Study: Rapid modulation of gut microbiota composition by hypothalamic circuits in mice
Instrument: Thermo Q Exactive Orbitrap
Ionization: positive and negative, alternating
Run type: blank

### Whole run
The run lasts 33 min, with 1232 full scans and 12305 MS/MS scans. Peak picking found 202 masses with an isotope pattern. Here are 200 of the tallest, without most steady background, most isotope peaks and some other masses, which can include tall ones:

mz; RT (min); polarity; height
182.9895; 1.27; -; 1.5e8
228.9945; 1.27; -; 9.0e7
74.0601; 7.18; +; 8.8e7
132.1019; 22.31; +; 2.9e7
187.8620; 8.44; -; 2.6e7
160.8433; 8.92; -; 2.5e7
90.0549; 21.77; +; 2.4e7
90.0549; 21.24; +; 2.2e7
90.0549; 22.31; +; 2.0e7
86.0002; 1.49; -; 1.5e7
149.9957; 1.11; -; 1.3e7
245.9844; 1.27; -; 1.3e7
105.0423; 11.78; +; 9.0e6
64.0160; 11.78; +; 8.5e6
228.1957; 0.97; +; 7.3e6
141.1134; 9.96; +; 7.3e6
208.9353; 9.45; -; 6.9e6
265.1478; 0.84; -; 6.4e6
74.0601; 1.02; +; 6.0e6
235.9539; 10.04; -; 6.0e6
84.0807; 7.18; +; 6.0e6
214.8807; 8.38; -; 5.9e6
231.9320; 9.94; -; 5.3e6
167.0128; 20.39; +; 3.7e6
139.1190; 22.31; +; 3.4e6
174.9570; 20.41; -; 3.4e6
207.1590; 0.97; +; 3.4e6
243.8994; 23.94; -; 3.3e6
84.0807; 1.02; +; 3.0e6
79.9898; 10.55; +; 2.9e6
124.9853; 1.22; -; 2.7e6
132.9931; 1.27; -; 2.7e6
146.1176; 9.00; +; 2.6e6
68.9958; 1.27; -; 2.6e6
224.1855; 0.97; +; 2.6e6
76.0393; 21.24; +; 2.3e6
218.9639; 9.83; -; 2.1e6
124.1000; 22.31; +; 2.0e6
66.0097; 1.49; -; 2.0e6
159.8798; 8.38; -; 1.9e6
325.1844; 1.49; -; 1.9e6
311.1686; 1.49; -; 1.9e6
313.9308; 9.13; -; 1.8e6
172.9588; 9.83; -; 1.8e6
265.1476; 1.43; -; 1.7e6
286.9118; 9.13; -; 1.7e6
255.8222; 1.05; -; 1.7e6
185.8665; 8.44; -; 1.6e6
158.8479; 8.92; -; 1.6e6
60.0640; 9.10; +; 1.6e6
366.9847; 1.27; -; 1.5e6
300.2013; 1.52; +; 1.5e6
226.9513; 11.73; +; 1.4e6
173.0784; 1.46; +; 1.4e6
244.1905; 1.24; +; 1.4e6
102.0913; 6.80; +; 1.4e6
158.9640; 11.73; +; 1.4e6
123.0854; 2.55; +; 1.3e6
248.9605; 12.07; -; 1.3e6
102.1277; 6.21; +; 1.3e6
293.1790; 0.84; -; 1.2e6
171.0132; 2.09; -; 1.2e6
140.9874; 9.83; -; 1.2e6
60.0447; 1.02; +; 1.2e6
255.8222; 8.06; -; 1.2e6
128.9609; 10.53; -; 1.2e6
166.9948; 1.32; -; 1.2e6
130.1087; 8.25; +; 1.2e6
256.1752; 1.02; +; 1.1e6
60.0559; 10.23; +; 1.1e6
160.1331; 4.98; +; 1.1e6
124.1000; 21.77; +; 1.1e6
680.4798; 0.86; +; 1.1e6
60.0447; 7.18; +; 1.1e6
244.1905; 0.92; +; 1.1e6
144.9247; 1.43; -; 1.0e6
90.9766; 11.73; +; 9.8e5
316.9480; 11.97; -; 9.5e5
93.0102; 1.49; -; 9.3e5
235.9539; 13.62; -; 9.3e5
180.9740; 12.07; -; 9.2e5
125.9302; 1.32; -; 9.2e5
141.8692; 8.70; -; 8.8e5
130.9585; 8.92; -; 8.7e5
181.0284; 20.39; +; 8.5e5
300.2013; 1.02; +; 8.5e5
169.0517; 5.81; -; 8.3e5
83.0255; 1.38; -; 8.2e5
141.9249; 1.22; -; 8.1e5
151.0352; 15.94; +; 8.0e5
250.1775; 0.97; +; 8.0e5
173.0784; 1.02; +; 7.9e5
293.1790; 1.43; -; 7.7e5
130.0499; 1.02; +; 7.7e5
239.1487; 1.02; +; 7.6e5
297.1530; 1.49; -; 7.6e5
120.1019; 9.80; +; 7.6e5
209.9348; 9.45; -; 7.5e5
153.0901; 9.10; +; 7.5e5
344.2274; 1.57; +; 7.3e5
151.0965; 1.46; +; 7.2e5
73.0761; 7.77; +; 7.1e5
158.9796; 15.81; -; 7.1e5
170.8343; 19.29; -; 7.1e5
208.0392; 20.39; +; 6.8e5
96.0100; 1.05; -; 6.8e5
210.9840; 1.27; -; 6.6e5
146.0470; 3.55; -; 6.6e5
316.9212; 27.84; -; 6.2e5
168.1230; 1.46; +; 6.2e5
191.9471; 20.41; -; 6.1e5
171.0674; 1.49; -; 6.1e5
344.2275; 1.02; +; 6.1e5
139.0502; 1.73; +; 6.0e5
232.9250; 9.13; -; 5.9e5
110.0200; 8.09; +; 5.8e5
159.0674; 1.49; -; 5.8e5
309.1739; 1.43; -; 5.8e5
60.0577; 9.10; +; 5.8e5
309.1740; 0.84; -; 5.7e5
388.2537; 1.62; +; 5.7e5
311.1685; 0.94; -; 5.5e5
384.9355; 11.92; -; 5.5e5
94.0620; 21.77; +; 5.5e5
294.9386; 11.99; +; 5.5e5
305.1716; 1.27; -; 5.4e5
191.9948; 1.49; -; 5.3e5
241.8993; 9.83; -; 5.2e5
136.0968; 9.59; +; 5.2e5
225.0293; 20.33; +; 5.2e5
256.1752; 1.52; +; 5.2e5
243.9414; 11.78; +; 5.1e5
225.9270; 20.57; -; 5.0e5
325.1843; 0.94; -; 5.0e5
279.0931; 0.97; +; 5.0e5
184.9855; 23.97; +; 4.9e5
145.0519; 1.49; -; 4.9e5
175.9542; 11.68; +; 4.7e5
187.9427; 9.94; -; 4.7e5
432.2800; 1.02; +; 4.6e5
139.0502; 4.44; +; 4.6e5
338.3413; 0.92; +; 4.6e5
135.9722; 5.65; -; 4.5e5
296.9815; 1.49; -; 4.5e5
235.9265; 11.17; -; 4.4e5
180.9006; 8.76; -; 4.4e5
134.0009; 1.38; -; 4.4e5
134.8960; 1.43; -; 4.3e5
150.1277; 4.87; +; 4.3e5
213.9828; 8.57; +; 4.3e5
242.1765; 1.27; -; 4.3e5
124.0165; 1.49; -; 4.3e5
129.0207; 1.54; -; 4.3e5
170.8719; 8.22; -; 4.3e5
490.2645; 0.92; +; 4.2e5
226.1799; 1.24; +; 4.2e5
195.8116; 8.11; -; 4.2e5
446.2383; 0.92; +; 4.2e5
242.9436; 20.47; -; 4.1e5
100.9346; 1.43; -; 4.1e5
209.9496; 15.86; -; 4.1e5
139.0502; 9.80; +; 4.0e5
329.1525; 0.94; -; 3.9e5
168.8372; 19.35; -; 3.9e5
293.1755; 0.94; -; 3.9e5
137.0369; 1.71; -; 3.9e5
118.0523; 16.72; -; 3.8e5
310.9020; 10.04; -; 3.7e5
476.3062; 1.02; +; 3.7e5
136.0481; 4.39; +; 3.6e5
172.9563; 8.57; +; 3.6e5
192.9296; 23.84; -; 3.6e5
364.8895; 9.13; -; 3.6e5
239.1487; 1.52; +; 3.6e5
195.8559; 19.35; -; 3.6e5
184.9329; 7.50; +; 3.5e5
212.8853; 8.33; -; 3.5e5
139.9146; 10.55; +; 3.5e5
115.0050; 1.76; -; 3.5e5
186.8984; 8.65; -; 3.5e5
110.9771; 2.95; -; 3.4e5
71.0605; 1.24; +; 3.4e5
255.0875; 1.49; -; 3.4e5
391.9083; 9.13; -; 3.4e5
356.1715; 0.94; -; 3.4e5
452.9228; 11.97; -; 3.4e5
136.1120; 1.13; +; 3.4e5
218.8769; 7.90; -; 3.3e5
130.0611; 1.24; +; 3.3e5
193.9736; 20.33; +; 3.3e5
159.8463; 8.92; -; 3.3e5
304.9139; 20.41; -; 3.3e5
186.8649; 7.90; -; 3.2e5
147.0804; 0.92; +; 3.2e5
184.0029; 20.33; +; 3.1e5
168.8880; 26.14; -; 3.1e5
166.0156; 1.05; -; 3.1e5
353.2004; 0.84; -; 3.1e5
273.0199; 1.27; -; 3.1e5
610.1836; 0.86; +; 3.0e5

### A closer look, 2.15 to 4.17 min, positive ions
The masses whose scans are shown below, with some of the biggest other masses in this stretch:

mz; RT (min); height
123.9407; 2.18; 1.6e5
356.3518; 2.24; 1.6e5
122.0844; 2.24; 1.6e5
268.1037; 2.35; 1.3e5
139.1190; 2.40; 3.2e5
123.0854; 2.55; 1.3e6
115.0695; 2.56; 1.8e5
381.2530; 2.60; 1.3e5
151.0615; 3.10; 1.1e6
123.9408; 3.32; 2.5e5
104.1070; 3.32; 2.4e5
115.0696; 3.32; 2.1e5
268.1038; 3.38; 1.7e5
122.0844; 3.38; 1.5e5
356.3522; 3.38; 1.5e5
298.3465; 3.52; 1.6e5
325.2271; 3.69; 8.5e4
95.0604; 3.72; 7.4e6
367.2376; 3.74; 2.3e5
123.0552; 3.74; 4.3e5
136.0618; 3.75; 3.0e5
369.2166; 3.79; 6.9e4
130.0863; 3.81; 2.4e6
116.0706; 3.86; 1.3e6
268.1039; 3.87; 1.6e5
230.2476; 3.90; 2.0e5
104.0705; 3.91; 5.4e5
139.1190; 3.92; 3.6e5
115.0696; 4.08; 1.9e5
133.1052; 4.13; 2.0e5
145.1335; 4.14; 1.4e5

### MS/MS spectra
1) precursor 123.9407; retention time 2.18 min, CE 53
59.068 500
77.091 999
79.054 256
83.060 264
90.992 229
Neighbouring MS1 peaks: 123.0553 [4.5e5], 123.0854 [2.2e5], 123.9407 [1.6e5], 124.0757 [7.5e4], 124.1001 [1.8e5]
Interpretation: No confident match or formula. The spectrum may be mixed.

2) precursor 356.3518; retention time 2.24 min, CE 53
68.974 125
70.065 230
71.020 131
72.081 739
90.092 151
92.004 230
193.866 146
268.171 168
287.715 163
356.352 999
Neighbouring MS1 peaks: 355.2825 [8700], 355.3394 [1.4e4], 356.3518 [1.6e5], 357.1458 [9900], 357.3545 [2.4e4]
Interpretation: Likely formula C22H45NO2 ([M+H]+, ion C22H46NO2+). Likely class: Fatty Acyls. This scan alone may not settle the call.
Peak assignments:
m/z 70.065 C4H8N+
m/z 72.081 C4H10N+
m/z 90.092 C4H12NO+
m/z 356.352 C22H46NO2+ precursor
Possible structures for C22H45NO2 [M+H]+ (probability):
2-(dimethylamino)ethyl octadecanoate, CCCCCCCCCCCCCCCCCC(=O)OCCN(C)C 0.26
1-(dimethylamino)ethyl octadecanoate, CCCCCCCCCCCCCCCCCC(=O)OC(C)N(C)C 0.04
not listed 0.70

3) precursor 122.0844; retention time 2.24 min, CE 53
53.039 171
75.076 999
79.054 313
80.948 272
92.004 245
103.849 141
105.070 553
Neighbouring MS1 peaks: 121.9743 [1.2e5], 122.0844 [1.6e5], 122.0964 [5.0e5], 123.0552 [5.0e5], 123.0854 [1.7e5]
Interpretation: Unknown. The spectrum may be mixed.

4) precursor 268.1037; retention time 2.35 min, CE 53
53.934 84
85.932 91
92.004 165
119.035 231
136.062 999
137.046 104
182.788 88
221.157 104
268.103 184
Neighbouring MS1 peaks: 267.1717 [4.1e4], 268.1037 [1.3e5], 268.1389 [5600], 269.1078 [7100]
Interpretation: [M+H]+ of C10H13N5O4, probably Adenosine, Nc1ncnc2c1ncn2C1OC(CO)C(O)C1O. Likely class: Purine nucleosides.
Peak assignments:
m/z 119.035 C5H3N4+
m/z 136.062 C5H6N5+ protonated adenine
m/z 137.046 C5H5N4O+
m/z 268.103 C10H14N5O4+ precursor
Possible structures for C10H13N5O4 [M+H]+ (probability):
Adenosine, Nc1ncnc2c1ncn2C1OC(CO)C(O)C1O 0.81
not listed 0.19

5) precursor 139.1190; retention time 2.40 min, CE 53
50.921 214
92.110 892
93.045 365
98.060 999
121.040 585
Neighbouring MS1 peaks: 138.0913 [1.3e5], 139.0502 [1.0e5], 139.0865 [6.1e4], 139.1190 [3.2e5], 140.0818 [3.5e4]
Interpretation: No confident match or formula.

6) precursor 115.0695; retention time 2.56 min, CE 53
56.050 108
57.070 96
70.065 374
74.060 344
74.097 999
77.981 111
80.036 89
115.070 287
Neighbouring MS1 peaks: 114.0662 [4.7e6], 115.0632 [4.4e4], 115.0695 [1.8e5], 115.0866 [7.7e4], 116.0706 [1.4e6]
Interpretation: Ion formula C4H8N3O+; adduct and structure open. What was isolated is the M+1 isotope of that ion.

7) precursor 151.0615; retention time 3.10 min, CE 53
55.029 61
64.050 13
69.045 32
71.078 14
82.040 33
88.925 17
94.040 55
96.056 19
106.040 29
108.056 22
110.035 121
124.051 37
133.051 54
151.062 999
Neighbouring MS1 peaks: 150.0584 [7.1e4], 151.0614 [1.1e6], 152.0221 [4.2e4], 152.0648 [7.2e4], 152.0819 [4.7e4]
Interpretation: Level 3: related to the [M+H]+ ion of 3-methyladenine, Cn1cnc(N)c2ncnc1-2, with +O -HN (+0.9840 Da). Ion C6H7N4O+, neutral C6H6N4O. The link is tentative.
Peak assignments:
m/z 55.029 C2H3N2+ (C4H4N2O lost)
m/z 69.045 C3H5N2+ (C3H2N2O lost)
m/z 82.040 C3H4N3+ (C3H3NO lost)
m/z 94.040 C4H4N3+ (C2H3NO lost)
m/z 96.056 C4H6N3+ (C2HNO lost)
m/z 106.040 C5H4N3+ (CH3NO lost)
m/z 108.056 C5H6N3+ (HNCO lost)
m/z 110.035 C4H4N3O+ (C2H3N lost)
m/z 124.051 C5H6N3O+ (HCN lost)
m/z 133.051 C6H5N4+ (H2O lost)
m/z 151.062 C6H7N4O+ precursor

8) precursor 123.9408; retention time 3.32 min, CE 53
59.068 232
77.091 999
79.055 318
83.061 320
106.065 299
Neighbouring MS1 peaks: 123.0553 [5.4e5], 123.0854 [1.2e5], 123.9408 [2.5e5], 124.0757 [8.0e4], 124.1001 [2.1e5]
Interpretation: No confident match or formula. The spectrum may be mixed.

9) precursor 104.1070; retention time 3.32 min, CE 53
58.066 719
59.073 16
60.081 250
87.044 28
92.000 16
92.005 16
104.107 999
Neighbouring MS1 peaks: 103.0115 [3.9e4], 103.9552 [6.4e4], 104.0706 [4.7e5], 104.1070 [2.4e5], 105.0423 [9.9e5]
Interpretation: Tentatively Choline, C[N+](C)(C)CCO or a related isomer (C5H14NO, [M]+). Likely class: Organonitrogen compounds. The spectrum may be mixed.
Peak assignments:
m/z 58.066 C3H8N+ (C2H6O lost)
m/z 60.081 C3H10N+ (C2H4O lost)
m/z 104.107 C5H14NO+ precursor
Possible structures for C5H14NO [M]+ (probability):
Choline, C[N+](C)(C)CCO 0.46
not listed 0.54

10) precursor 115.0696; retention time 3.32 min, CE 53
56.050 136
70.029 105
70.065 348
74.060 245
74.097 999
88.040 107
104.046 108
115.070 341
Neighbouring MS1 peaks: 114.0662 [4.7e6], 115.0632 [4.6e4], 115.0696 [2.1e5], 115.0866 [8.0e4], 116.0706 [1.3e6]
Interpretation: Ion formula probably C4H8N3O+. What was isolated is the M+1 isotope of that ion.

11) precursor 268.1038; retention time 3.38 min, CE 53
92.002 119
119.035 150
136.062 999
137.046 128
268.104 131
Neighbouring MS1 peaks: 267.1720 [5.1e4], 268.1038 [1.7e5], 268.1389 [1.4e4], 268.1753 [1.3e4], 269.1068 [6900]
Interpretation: [M+H]+ of C10H13N5O4, probably Adenosine, Nc1ncnc2c1ncn2C1OC(CO)C(O)C1O. Likely class: Purine nucleosides.
Peak assignments:
m/z 119.035 C5H3N4+
m/z 136.062 C5H6N5+ protonated adenine
m/z 137.046 C5H5N4O+
m/z 268.104 C10H14N5O4+ precursor
Possible structures for C10H13N5O4 [M+H]+ (probability):
Adenosine, Nc1ncnc2c1ncn2C1OC(CO)C(O)C1O 0.84
not listed 0.16

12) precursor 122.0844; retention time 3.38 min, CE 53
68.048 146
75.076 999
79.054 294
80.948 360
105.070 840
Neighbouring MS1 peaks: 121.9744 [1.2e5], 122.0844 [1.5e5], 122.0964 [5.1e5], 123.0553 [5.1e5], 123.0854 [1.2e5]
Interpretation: Unassigned. The spectrum may be mixed.

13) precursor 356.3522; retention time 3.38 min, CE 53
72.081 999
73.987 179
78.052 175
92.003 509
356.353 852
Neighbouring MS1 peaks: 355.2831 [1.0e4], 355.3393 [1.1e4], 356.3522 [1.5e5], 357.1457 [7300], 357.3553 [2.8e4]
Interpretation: Ion formula C22H46NO2+; adduct and structure open.
Peak assignments:
m/z 72.081 C4H10N+
m/z 356.353 C22H46NO2+ precursor

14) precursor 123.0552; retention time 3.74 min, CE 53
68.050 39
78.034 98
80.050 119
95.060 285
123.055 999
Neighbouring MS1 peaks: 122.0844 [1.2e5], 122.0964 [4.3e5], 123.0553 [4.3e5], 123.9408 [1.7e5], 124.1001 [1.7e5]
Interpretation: Likely formula C6H6N2O ([M+H]+, ion C6H7N2O+).
Peak assignments:
m/z 68.050 C4H6N+ (C2HNO lost)
m/z 78.034 C5H4N+ (CH3NO lost)
m/z 80.050 C5H6N+ (HNCO lost)
m/z 95.060 C5H7N2+ (CO lost)
m/z 123.055 C6H7N2O+ precursor
Possible structures for C6H6N2O [M+H]+ (probability):
Isonicotinamide, NC(=O)c1ccncc1 0.22
4,5-dihydro-1H-pyrrolo[3,4-b]pyrrol-6-one, O=C1NCc2cc[nH]c21 0.05
not listed 0.73

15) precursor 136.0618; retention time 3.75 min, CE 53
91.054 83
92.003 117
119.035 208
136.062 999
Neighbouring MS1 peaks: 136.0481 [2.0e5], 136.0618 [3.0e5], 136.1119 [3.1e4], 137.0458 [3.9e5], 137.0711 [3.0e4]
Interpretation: Ion formula C5H6N5+; adduct and structure open.
Peak assignments:
m/z 119.035 C5H3N4+ (NH3 lost)
m/z 136.062 C5H6N5+ precursor

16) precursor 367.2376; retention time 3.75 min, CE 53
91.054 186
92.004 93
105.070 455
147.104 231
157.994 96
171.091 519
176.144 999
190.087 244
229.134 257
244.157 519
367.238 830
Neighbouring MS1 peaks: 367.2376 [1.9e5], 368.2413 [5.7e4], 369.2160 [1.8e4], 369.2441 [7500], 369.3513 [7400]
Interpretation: Likely formula C23H30N2O2 ([M+H]+, ion C23H31N2O2+).
Peak assignments:
m/z 91.054 C7H7+
m/z 105.070 C8H9+
m/z 147.104 C10H13N+•
m/z 171.091 C11H11N2+
m/z 176.144 C12H18N+
m/z 190.087 C11H12NO2+
m/z 229.134 C14H17N2O+
m/z 244.157 C15H20N2O+•
m/z 367.238 C23H31N2O2+ precursor
Possible structures for C23H30N2O2 [M+H]+ (probability):
2-Benzyl-2-dimethylamino-1-(4-morpholinophenyl)-1-butanone, CCC(Cc1ccccc1)(C(=O)c1ccc(N2CCOCC2)cc1)N(C)C 0.25
not listed 0.75

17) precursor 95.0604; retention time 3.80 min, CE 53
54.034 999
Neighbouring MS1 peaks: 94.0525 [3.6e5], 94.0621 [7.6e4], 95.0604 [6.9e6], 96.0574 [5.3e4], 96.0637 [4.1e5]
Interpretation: Ion formula C5H7N2+; adduct and structure open.
Peak assignments:
m/z 54.034 C3H4N+ (C2H3N lost)

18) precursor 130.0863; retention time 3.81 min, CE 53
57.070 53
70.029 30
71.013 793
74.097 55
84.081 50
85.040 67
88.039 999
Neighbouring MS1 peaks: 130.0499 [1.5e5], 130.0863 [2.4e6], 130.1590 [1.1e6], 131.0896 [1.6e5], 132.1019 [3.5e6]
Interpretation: Likely formula C6H11NO2 ([M+H]+, ion C6H12NO2+).
Peak assignments:
m/z 57.070 C4H9+ (C2H3NO2 lost)
m/z 71.013 C3H3O2+ (C3H9N lost)
m/z 74.097 C4H12N+ (C2O2 lost)
m/z 84.081 C5H10N+ (CH2O2 lost)
m/z 88.039 C3H6NO2+ (C3H6 lost)
Possible structures for C6H11NO2 [M+H]+ (probability):
CC(C)NC(=O)C=CO (in silico) 0.09
3-propoxyprop-2-enamide, CCCOC=CC(N)=O 0.03
3-hydroxy-N-propylprop-2-enamide, CCCNC(=O)C=CO 0.03
not listed 0.85

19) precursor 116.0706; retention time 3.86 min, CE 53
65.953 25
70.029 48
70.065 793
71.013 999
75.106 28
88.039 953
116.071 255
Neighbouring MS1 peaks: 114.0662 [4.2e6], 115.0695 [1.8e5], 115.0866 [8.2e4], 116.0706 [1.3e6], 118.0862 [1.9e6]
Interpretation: Likely formula C5H9NO2 ([M+H]+, ion C5H10NO2+).
Peak assignments:
m/z 70.029 C3H4NO+ (C2H6O lost)
m/z 70.065 C4H8N+ (CH2O2 lost)
m/z 71.013 C3H3O2+ (C2H7N lost)
m/z 88.039 C3H6NO2+ (C2H4 lost)
m/z 116.071 C5H10NO2+ precursor

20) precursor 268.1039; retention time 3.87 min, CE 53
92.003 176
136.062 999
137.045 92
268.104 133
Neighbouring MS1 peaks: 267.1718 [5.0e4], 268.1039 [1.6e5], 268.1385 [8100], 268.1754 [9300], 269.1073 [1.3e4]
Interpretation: Ion formula C10H14N5O4+; adduct and structure open.
Peak assignments:
m/z 136.062 C5H6N5+
m/z 137.045 C5H5N4O+
m/z 268.104 C10H14N5O4+ precursor
Possible structures for C10H13N5O4 [M+H]+ (probability):
2-(hydroxymethyl)-5-(2-imino-1H-purin-9-yl)oxolane-3,4-diol, N=c1nc2c(c[nH]1)ncn2C1OC(CO)C(O)C1O 0.09
2-(6-aminopurin-9-yl)-5-methoxyoxolane-3,4-diol, COC1OC(n2cnc3c(N)ncnc32)C(O)C1O 0.06
2-(6-aminopurin-9-yl)oxane-3,4,5-triol, Nc1ncnc2c1ncn2C1OCC(O)C(O)C1O 0.05
Adenosine, Nc1ncnc2c1ncn2C1OC(CO)C(O)C1O 0.04
not listed 0.76

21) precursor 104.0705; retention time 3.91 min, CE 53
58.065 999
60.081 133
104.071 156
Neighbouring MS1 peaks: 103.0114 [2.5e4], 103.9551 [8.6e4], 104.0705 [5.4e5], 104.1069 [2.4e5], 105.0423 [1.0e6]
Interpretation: Likely formula C4H9NO2 ([M+H]+, ion C4H10NO2+). Likely class: Carboxylic acids and derivatives.
Peak assignments:
m/z 58.065 C3H8N+ (CH2O2 lost)
m/z 60.081 C3H10N+ (CO2 lost)
m/z 104.071 C4H10NO2+ precursor
Possible structures for C4H9NO2 [M+H]+ (probability):
2-aminobutyric acid, CCC(N)C(=O)O 0.14
Dimethylglycine, CN(C)CC(=O)O 0.04
N-Ethylglycine, CCNCC(=O)O 0.03
not listed 0.79

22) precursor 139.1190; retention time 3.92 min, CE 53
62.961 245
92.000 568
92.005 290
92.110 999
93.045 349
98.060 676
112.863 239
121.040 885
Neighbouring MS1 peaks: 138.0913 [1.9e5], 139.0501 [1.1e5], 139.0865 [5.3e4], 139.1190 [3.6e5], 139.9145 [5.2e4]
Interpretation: Unknown.

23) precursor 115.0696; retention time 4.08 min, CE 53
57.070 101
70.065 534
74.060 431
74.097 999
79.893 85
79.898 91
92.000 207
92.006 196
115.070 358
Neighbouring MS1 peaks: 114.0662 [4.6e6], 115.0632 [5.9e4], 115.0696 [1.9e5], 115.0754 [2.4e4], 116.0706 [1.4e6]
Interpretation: Ion formula C4H8N3O+; adduct and structure open. What was isolated is the M+1 isotope of that ion. The spectrum may be mixed.

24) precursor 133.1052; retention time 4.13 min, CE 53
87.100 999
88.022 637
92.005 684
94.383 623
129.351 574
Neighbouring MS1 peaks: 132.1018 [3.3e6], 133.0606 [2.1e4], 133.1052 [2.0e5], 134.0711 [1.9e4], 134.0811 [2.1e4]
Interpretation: Ion formula C6H14NO2+; adduct and structure open. What was isolated is the M+1 isotope of that ion.

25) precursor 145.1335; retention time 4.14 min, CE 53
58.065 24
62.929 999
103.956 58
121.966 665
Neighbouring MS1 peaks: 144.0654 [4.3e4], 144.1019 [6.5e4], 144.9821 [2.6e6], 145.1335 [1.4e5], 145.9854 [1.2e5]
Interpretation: Ion formula C7H17N2O+; adduct and structure open. This ion alone may not settle the call. Much of the strong signal is not assigned to this ion. The spectrum may be mixed.

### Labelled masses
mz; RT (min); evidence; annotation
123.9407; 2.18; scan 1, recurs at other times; unknown (perhaps background, or a peak's tail)
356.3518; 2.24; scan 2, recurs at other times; probably C22H45NO2 [M+H]+ (perhaps background, or a peak's tail)
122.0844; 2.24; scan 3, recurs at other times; unknown (perhaps background, or a peak's tail)
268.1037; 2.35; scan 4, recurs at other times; likely Adenosine, C10H13N5O4 [M+H]+ (perhaps background, or a peak's tail)
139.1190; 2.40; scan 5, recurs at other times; unknown (perhaps background, or a peak's tail)
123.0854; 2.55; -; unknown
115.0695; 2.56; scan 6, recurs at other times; perhaps an isotope peak of C4H8N3O+ (perhaps background, or a peak's tail)
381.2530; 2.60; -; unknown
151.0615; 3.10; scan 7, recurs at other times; probably C6H6N4O [M+H]+ (perhaps background, or a peak's tail)
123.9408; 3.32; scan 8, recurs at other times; unknown (perhaps background, or a peak's tail)
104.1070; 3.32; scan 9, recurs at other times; tentatively Choline or an isomer, C5H14NO [M]+ (the spectrum may be mixed) (perhaps background, or a peak's tail)
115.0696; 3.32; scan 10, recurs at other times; perhaps an isotope peak of C4H8N3O+ (perhaps background, or a peak's tail)
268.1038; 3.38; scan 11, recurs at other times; likely Adenosine, C10H13N5O4 [M+H]+ (perhaps background, or a peak's tail)
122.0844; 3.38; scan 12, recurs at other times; unknown (perhaps background, or a peak's tail)
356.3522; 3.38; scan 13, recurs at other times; C22H46NO2+ (perhaps background, or a peak's tail)
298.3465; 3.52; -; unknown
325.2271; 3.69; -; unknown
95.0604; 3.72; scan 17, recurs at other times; C5H7N2+ (perhaps background, or a peak's tail)
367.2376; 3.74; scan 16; probably C23H30N2O2 [M+H]+
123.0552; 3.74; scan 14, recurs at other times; probably C6H6N2O [M+H]+ (perhaps background, or a peak's tail)
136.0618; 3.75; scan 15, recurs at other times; C5H6N5+ (perhaps background, or a peak's tail)
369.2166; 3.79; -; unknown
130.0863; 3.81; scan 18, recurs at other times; probably C6H11NO2 [M+H]+ (perhaps background, or a peak's tail)
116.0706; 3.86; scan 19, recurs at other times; probably C5H9NO2 [M+H]+ (perhaps background, or a peak's tail)
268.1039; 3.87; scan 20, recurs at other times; C10H14N5O4+ (perhaps background, or a peak's tail)
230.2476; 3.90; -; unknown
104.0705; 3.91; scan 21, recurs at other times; probably C4H9NO2 [M+H]+ (perhaps background, or a peak's tail)
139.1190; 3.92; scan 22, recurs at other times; unknown (perhaps background, or a peak's tail)
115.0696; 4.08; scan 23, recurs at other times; perhaps an isotope peak of C4H8N3O+ (perhaps background, or a peak's tail)
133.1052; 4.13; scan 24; perhaps an isotope peak of C6H14NO2+
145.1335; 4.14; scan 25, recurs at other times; probably C7H17N2O+ (the spectrum may be mixed) (perhaps background, or a peak's tail)